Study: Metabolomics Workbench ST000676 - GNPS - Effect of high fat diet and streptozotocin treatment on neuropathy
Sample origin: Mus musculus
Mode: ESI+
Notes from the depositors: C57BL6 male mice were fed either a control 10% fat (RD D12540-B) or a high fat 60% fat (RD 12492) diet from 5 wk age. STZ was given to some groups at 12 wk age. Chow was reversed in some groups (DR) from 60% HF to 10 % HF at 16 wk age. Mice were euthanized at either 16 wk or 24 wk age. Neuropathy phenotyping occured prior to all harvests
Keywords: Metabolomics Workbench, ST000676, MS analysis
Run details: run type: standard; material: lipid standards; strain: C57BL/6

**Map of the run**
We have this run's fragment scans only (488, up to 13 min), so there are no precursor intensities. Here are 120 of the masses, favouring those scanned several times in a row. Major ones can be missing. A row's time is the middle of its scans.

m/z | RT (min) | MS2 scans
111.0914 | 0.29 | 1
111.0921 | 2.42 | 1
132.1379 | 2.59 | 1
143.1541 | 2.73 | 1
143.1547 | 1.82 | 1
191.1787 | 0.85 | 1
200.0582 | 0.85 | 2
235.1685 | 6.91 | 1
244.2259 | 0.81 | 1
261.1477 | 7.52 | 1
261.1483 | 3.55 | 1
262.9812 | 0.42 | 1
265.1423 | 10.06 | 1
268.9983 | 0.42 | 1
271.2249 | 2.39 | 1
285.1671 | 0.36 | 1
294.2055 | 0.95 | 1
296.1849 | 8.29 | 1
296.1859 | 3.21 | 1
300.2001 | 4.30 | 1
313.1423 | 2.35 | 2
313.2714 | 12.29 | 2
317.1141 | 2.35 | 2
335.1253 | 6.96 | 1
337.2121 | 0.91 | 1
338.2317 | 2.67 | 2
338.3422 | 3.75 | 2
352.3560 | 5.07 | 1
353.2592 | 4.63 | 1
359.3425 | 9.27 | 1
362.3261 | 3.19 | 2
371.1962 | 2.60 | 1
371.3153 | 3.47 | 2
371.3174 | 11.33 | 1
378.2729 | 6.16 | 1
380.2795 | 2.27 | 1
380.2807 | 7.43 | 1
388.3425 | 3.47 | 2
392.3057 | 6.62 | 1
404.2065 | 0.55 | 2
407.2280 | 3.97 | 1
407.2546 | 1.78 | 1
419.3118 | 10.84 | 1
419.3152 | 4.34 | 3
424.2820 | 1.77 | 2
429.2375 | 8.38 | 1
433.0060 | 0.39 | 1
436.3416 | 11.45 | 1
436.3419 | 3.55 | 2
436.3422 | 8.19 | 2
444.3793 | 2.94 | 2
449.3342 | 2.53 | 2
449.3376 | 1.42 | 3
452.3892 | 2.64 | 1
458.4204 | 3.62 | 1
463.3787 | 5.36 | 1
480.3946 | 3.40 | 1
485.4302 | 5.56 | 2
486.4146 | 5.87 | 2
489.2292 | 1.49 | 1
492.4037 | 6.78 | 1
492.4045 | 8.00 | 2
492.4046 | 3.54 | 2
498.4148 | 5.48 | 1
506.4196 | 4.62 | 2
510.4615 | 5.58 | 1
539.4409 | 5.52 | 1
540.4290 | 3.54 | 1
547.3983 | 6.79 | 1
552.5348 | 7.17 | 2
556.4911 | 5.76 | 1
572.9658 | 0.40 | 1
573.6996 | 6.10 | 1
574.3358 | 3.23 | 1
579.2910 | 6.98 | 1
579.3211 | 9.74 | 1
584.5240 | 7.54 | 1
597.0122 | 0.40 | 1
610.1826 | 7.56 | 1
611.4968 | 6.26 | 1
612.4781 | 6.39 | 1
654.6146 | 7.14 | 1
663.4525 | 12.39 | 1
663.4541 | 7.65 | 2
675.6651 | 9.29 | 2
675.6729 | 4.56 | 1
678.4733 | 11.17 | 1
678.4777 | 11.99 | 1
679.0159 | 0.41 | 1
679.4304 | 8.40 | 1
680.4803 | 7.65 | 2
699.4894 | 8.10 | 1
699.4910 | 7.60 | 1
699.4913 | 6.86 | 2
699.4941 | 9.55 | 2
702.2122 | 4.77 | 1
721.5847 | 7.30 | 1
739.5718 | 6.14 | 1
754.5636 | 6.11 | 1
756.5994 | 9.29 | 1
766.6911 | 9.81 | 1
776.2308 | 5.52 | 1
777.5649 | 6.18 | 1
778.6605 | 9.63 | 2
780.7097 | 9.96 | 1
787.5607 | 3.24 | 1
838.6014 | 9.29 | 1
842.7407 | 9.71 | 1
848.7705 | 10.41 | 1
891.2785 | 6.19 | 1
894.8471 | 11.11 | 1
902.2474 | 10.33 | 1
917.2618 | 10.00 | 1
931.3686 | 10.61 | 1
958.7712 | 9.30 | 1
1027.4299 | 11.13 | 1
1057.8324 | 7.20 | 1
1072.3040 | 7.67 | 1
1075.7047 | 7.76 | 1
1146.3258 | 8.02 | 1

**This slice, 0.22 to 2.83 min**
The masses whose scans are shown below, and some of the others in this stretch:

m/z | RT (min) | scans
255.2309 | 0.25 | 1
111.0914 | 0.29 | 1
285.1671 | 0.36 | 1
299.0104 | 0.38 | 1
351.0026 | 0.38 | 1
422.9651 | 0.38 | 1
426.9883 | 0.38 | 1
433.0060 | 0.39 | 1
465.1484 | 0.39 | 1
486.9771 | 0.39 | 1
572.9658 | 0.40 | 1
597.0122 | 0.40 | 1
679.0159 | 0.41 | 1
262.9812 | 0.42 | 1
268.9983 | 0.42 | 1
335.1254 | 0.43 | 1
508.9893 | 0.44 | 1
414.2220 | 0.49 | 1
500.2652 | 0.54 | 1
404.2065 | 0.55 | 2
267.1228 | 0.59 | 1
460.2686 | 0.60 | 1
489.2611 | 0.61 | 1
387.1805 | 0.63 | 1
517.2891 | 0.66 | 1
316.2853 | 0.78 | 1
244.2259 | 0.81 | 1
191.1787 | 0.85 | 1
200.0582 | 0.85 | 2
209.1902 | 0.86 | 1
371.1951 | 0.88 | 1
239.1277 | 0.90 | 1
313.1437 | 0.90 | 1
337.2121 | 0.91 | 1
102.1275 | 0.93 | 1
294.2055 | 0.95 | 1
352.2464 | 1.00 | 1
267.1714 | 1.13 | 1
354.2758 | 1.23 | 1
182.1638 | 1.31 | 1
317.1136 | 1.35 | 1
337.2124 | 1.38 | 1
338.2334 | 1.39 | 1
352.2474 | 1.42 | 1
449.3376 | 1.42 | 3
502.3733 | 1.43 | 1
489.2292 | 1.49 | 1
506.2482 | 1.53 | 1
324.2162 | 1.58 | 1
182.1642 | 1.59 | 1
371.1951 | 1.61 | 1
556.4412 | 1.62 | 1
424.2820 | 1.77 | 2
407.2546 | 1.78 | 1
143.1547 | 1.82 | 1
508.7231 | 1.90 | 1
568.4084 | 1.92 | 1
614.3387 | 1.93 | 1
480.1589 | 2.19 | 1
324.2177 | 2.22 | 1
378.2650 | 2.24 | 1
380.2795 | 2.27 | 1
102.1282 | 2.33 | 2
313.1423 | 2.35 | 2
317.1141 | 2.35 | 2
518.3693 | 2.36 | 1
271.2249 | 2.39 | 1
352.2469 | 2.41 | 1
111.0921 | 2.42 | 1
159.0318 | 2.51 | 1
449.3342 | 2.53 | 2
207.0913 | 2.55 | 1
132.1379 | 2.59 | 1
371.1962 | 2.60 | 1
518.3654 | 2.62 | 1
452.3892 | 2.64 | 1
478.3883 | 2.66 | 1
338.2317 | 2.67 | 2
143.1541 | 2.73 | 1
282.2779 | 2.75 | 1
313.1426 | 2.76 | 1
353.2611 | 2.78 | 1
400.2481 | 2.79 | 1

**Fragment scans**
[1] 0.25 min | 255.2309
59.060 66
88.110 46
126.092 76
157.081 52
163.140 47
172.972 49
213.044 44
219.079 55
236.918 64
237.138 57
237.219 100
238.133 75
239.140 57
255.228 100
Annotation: Tentatively the lipid FA 16:1 (C16H30O2, [M+H]+).

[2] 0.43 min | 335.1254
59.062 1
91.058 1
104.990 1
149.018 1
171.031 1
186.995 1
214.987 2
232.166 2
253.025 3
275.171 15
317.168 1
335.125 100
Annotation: Ion formula probably C19H20NaO4+.

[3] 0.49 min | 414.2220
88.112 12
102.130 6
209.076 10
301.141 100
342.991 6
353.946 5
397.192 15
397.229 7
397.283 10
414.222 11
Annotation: Losses from the precursor: NH3 to 397.192. By mass alone: 88.112 C5H14N+. Candidate ion formulas, none certain: C19H32N3O7+, score 0.49.

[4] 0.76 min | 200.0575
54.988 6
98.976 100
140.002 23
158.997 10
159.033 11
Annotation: Probably not a sample metabolite as such: calcium adduct ion, CaC7H14NO3+.

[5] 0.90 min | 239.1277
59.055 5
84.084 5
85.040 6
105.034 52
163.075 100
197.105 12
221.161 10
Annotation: Candidate ion formulas, none certain: C13H19O4+, score 0.37.

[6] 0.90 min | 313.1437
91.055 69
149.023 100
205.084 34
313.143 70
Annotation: [M+H]+ of C19H20O4; probably Benzyl butyl phthalate, CCCCOC(=O)c1ccccc1C(=O)OCc1ccccc1 or a near isomer. Likely class: Benzene and substituted derivatives.
Annotated peaks: 91.055 = C7H7+; 149.023 = C8H5O3+; 205.084 = C12H13O3+; 313.143 = C19H21O4+ precursor

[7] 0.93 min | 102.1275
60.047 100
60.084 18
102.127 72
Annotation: Ion formula probably C6H16N+.

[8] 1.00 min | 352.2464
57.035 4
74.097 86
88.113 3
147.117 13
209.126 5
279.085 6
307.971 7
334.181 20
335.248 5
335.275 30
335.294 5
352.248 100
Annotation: By mass alone: 147.117 C11H15+, 74.097 C4H12N+.

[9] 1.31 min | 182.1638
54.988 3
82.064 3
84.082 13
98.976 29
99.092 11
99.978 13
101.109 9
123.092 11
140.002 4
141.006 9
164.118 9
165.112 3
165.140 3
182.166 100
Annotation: Ion formula probably C10H20N3+. The call may need more than this one scan.

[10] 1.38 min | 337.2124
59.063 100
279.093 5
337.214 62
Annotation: Ion formula probably C18H34KO3+. Another ion of the same compound would help confirm this. Much of the strong signal is not assigned to this ion.

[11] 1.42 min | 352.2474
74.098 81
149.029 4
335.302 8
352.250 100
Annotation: The ion is C20H34NO4+. A better scan would help confirm this.

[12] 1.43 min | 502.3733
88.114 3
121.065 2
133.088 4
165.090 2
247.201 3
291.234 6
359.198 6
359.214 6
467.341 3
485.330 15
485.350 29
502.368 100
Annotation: Ion formula probably C27H52NO7+. A better scan would help confirm this.

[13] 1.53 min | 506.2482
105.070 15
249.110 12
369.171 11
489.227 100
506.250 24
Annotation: Ion formula probably C30H36NO6+.
Annotated peaks: 105.070 = C8H9+; 249.110 = C14H17O4+; 369.171 = C22H25O5+; 489.227 = C30H33O6+; 506.250 = C30H36NO6+ precursor

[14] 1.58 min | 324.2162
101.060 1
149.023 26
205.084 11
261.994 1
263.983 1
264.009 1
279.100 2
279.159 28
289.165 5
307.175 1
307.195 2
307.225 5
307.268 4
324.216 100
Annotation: Ion formula probably C18H30NO4+. A better scan would help confirm this.
Chance of each structure for C18H26O4 [M+NH4]+: 1-O-butyl 4-O-hexyl benzene-1,4-dicarboxylate, CCCCCCOC(=O)c1ccc(C(=O)OCCCC)cc1 (8%); 1-O-butyl 2-O-hexyl benzene-1,2-dicarboxylate, CCCCCCOC(=O)c1ccccc1C(=O)OCCCC (5%); not listed (87%)
Annotated peaks: 101.060 = C5H9O2+; 149.023 = C8H5O3+; 279.159 = C16H23O4+; 324.216 = C18H30NO4+ precursor

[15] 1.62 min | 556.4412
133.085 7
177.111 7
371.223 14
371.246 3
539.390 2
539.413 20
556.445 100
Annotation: [M+NH4]+ of C28H58O9; a weak lead is Octaethylene glycol monododecyl ether, CCCCCCCCCCCCOCCOCCOCCOCCOCCOCCOCCOCCO or something close to it. Likely class: Organooxygen compounds.
Annotated peaks: 133.085 = C6H13O3+; 177.111 = C8H17O4+; 539.413 = C28H59O9+; 556.445 = C28H62NO9+ precursor

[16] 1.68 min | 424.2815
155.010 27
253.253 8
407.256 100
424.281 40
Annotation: Losses from the precursor: NH3 to 407.256. Candidate ion formulas, none certain: C20H43NO6P+, score 0.52; C25H39NNaO3+, score 0.18. Assuming C20H43NO6P+: fragment formulas: 407.256 C20H40O6P+, 253.253 C17H33O+, 155.010 C3H8O5P+.

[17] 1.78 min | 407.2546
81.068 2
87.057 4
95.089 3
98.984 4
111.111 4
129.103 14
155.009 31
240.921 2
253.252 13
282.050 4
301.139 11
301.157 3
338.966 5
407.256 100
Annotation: By mass alone: 129.103 C6H13N2O+.

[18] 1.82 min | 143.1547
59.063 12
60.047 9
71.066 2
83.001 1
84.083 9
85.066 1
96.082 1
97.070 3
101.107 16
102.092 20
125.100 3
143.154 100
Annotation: Ion formula probably C8H19N2+. The call may need more than this one scan.

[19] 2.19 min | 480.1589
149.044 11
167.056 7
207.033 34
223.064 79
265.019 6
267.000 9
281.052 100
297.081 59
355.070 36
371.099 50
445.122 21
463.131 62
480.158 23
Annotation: Losses from the precursor: NH3 to 463.131, H2O + NH3 to 445.122. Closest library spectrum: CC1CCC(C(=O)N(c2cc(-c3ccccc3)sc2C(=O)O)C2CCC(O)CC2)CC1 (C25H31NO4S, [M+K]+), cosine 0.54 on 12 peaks; too weak to name it.

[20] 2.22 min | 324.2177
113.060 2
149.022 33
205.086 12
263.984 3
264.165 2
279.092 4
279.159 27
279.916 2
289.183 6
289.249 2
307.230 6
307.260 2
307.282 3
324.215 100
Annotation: Ion formula probably C18H30NO4+. A better scan would help confirm this.
Annotated peaks: 113.060 = C6H9O2+; 149.022 = C8H5O3+; 279.159 = C16H23O4+; 324.215 = C18H30NO4+ precursor

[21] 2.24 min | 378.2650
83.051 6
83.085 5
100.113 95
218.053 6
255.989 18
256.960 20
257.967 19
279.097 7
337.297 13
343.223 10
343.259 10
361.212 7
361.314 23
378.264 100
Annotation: Likely formula C22H35NO4 ([M+H]+, ion C22H36NO4+). A better scan would help confirm this.
Annotated peaks: 83.085 = C6H11+; 100.113 = C6H14N+; 343.223 = C22H31O3+; 378.264 = C22H36NO4+ precursor

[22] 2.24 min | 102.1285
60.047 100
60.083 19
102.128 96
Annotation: Ion formula probably C6H16N+.

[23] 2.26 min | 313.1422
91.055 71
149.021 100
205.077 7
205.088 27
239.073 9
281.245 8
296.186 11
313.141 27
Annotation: [M+H]+ of C19H20O4; probably Benzyl butyl phthalate, CCCCOC(=O)c1ccccc1C(=O)OCc1ccccc1 or a near isomer. A better scan would help confirm this.
Annotated peaks: 91.055 = C7H7+; 149.021 = C8H5O3+; 313.141 = C19H21O4+ precursor

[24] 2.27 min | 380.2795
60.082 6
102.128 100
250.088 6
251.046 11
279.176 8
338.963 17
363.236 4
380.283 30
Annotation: By mass alone: 102.128 C6H16N+, 60.082 C3H10N+. Candidate ion formulas, none certain: C22H38NO4+, score 0.48.

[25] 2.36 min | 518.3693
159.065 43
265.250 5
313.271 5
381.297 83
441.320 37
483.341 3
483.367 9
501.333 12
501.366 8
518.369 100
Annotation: [M+NH4]+ of C27H48O8; a weak lead is 2,3-diacetyloxypropyl 12-acetyloxyoctadecanoate, CCCCCCC(CCCCCCCCCCC(=O)OCC(COC(C)=O)OC(C)=O)OC(C)=O or something close to it.
Chance of each structure for C27H48O8 [M+NH4]+: 2,3-diacetyloxypropyl 12-acetyloxyoctadecanoate, CCCCCCC(CCCCCCCCCCC(=O)OCC(COC(C)=O)OC(C)=O)OC(C)=O (39%); 1,3-diacetyloxypropan-2-yl 12-acetyloxyoctadecanoate, CCCCCCC(CCCCCCCCCCC(=O)OC(COC(C)=O)COC(C)=O)OC(C)=O (7%); 2,3-diacetyloxypropyl 10-acetyloxyoctadecanoate, CCCCCCCCC(CCCCCCCCC(=O)OCC(COC(C)=O)OC(C)=O)OC(C)=O (4%); not listed (50%)
Annotated peaks: 159.065 = C7H11O4+; 265.250 = C18H33O+; 313.271 = C19H37O3+; 381.297 = C23H41O4+; 441.320 = C25H45O6+; 518.369 = C27H52NO8+ precursor

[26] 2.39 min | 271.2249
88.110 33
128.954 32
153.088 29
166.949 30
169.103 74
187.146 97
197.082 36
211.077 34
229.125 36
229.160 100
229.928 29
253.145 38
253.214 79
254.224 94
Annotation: Losses from the precursor: H2O to 253.214.

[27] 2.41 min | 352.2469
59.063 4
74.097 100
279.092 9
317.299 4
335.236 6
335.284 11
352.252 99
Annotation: By mass alone: 74.097 C4H12N+. Candidate ion formulas, none certain: C20H34NO4+, score 0.28.

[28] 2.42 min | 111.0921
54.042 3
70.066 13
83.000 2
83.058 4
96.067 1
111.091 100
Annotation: Ion formula probably C6H11N2+.
Annotated peaks: 70.066 = C4H8N+; 111.091 = C6H11N2+ precursor

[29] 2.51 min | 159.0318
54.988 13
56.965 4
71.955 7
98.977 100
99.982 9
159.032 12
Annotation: Likely inorganic or metal-containing ion.

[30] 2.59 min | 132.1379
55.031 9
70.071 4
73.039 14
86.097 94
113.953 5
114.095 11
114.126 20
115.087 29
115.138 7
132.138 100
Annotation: Losses from the precursor: H2O to 114.126. By mass alone: 114.126 C7H16N+, 86.097 C5H12N+. Possible markers: 86.097 (leucine or isoleucine immonium).

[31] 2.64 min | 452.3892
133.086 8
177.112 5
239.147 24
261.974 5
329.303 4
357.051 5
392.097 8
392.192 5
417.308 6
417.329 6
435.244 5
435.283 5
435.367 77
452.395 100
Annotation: Ion formula probably C24H54NO6+. A better scan would help confirm this.
Chance of each structure for C24H50O6 [M+NH4]+: CCCCCCCCCCCCCCOCCOCCOCCOCCOCCO (35%); not listed (65%)
Annotated peaks: 239.147 = C10H23O6+; 435.367 = C24H51O6+; 452.395 = C24H54NO6+ precursor

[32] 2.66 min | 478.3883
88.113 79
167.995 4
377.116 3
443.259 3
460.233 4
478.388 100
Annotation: The ion is C29H52NO4+. A better scan would help confirm this.
Annotated peaks: 88.113 = C5H14N+; 478.388 = C29H52NO4+ precursor

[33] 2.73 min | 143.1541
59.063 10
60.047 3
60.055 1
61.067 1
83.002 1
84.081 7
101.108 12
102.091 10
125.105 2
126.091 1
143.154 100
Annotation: Likely formula C8H18N2 ([M+H]+, ion C8H19N2+).

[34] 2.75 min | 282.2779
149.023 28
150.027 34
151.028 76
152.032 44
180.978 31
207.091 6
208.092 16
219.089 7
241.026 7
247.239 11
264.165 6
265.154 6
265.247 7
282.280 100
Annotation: Ion formula probably C18H36NO+. A better scan would help confirm this. Much of the strong signal is not assigned to this ion.

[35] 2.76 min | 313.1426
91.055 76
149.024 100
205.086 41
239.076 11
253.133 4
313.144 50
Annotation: [M+H]+ of C19H20O4; probably Benzyl butyl phthalate, CCCCOC(=O)c1ccccc1C(=O)OCc1ccccc1 or a near isomer. Likely class: Benzene and substituted derivatives.
Annotated peaks: 91.055 = C7H7+; 149.024 = C8H5O3+; 205.086 = C12H13O3+; 313.144 = C19H21O4+ precursor

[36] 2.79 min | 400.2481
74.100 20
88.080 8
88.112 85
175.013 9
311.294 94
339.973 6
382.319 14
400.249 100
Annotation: Ion formula probably C22H35NNaO4+. Another ion of the same compound would help confirm this.

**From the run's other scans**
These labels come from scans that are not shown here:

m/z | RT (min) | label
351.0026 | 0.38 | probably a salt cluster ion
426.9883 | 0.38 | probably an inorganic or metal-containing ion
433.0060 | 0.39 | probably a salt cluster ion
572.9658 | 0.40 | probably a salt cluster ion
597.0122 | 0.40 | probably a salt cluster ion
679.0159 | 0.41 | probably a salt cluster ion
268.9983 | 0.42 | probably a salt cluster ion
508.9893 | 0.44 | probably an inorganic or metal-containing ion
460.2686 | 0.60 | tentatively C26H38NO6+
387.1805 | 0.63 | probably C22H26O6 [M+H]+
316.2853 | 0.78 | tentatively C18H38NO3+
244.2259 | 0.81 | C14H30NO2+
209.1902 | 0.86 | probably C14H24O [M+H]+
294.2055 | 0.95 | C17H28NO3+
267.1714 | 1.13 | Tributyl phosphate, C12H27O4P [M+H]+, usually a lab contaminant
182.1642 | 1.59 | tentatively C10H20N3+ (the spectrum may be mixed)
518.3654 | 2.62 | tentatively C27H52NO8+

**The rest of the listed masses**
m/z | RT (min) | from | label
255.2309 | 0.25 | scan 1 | tentatively FA 16:1, C16H30O2 [M+H]+
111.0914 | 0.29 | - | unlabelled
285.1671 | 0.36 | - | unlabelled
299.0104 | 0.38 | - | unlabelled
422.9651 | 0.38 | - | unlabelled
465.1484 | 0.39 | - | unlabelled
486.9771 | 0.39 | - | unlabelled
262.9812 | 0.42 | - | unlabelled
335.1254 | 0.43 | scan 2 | tentatively C19H20NaO4+
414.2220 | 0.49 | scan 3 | unlabelled
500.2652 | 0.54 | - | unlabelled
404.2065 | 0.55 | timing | probably [M+NH4]+ of the molecule that gives 387.1805 (C22H26O6)
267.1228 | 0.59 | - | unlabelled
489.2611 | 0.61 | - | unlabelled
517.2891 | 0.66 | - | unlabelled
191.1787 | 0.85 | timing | probably [M+H-H2O]+ of the molecule that gives 209.1902 (C14H24O)
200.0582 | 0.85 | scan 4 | probably a calcium adduct ion
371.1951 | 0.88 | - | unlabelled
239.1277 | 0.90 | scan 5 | unlabelled
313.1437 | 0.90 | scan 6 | likely Benzyl butyl phthalate or an isomer, C19H20O4 [M+H]+, usually a lab contaminant
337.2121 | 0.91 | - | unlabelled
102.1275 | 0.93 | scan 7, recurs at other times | tentatively C6H16N+ (perhaps background, or a peak's tail)
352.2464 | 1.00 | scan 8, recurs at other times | unlabelled (perhaps background, or a peak's tail)
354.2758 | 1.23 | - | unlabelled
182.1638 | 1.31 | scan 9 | tentatively C10H20N3+
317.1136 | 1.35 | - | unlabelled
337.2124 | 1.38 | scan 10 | tentatively C18H34KO3+ (the spectrum may be mixed)
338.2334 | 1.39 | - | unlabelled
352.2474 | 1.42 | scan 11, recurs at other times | probably C20H34NO4+ (perhaps background, or a peak's tail)
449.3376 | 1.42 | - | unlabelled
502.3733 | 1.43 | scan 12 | tentatively C27H52NO7+
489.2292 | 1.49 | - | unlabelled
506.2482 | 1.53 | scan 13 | tentatively C30H36NO6+
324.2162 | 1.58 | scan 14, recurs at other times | tentatively C18H30NO4+ (perhaps background, or a peak's tail)
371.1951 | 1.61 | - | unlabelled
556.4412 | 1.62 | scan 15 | tentatively Octaethylene glycol monododecyl ether or an isomer, C28H58O9 [M+NH4]+, usually a lab contaminant
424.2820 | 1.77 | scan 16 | unlabelled
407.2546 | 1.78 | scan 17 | unlabelled
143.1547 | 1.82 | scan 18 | tentatively C8H19N2+
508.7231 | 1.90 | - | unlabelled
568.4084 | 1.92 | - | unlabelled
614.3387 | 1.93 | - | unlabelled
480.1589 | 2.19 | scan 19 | unlabelled
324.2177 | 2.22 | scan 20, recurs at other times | tentatively C18H30NO4+ (perhaps background, or a peak's tail)
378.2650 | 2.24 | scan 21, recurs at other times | probably C22H35NO4 [M+H]+ (perhaps background, or a peak's tail)
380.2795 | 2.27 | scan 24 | unlabelled
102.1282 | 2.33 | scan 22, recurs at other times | tentatively C6H16N+ (perhaps background, or a peak's tail)
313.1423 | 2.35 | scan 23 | likely Benzyl butyl phthalate or an isomer, C19H20O4 [M+H]+, usually a lab contaminant
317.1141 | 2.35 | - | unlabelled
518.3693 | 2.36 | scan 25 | tentatively 2,3-diacetyloxypropyl 12-acetyloxyoctadecanoate or an isomer, C27H48O8 [M+NH4]+
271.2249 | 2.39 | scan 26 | unlabelled
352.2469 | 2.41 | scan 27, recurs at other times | unlabelled (perhaps background, or a peak's tail)
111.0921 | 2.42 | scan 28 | tentatively C6H11N2+
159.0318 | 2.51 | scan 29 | probably an inorganic or metal-containing ion
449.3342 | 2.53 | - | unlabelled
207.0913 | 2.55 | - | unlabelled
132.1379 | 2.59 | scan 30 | unlabelled
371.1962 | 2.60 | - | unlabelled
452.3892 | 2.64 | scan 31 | tentatively C24H54NO6+
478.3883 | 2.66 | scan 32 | probably C29H52NO4+
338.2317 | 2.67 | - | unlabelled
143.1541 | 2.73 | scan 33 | probably C8H18N2 [M+H]+
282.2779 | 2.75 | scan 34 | tentatively C18H36NO+ (the spectrum may be mixed)
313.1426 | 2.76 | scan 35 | likely Benzyl butyl phthalate or an isomer, C19H20O4 [M+H]+, usually a lab contaminant
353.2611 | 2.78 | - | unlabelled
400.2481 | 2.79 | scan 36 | tentatively C22H35NNaO4+

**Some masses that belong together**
- At 0.63 min, 2 masses probably come from one molecule, C22H26O6: 387.1805 [M+H]+ and 404.2065 [M+NH4]+.
- At 0.86 min, 2 masses probably come from one molecule, C14H24O: 209.1902 [M+H]+ and 191.1787 [M+H-H2O]+.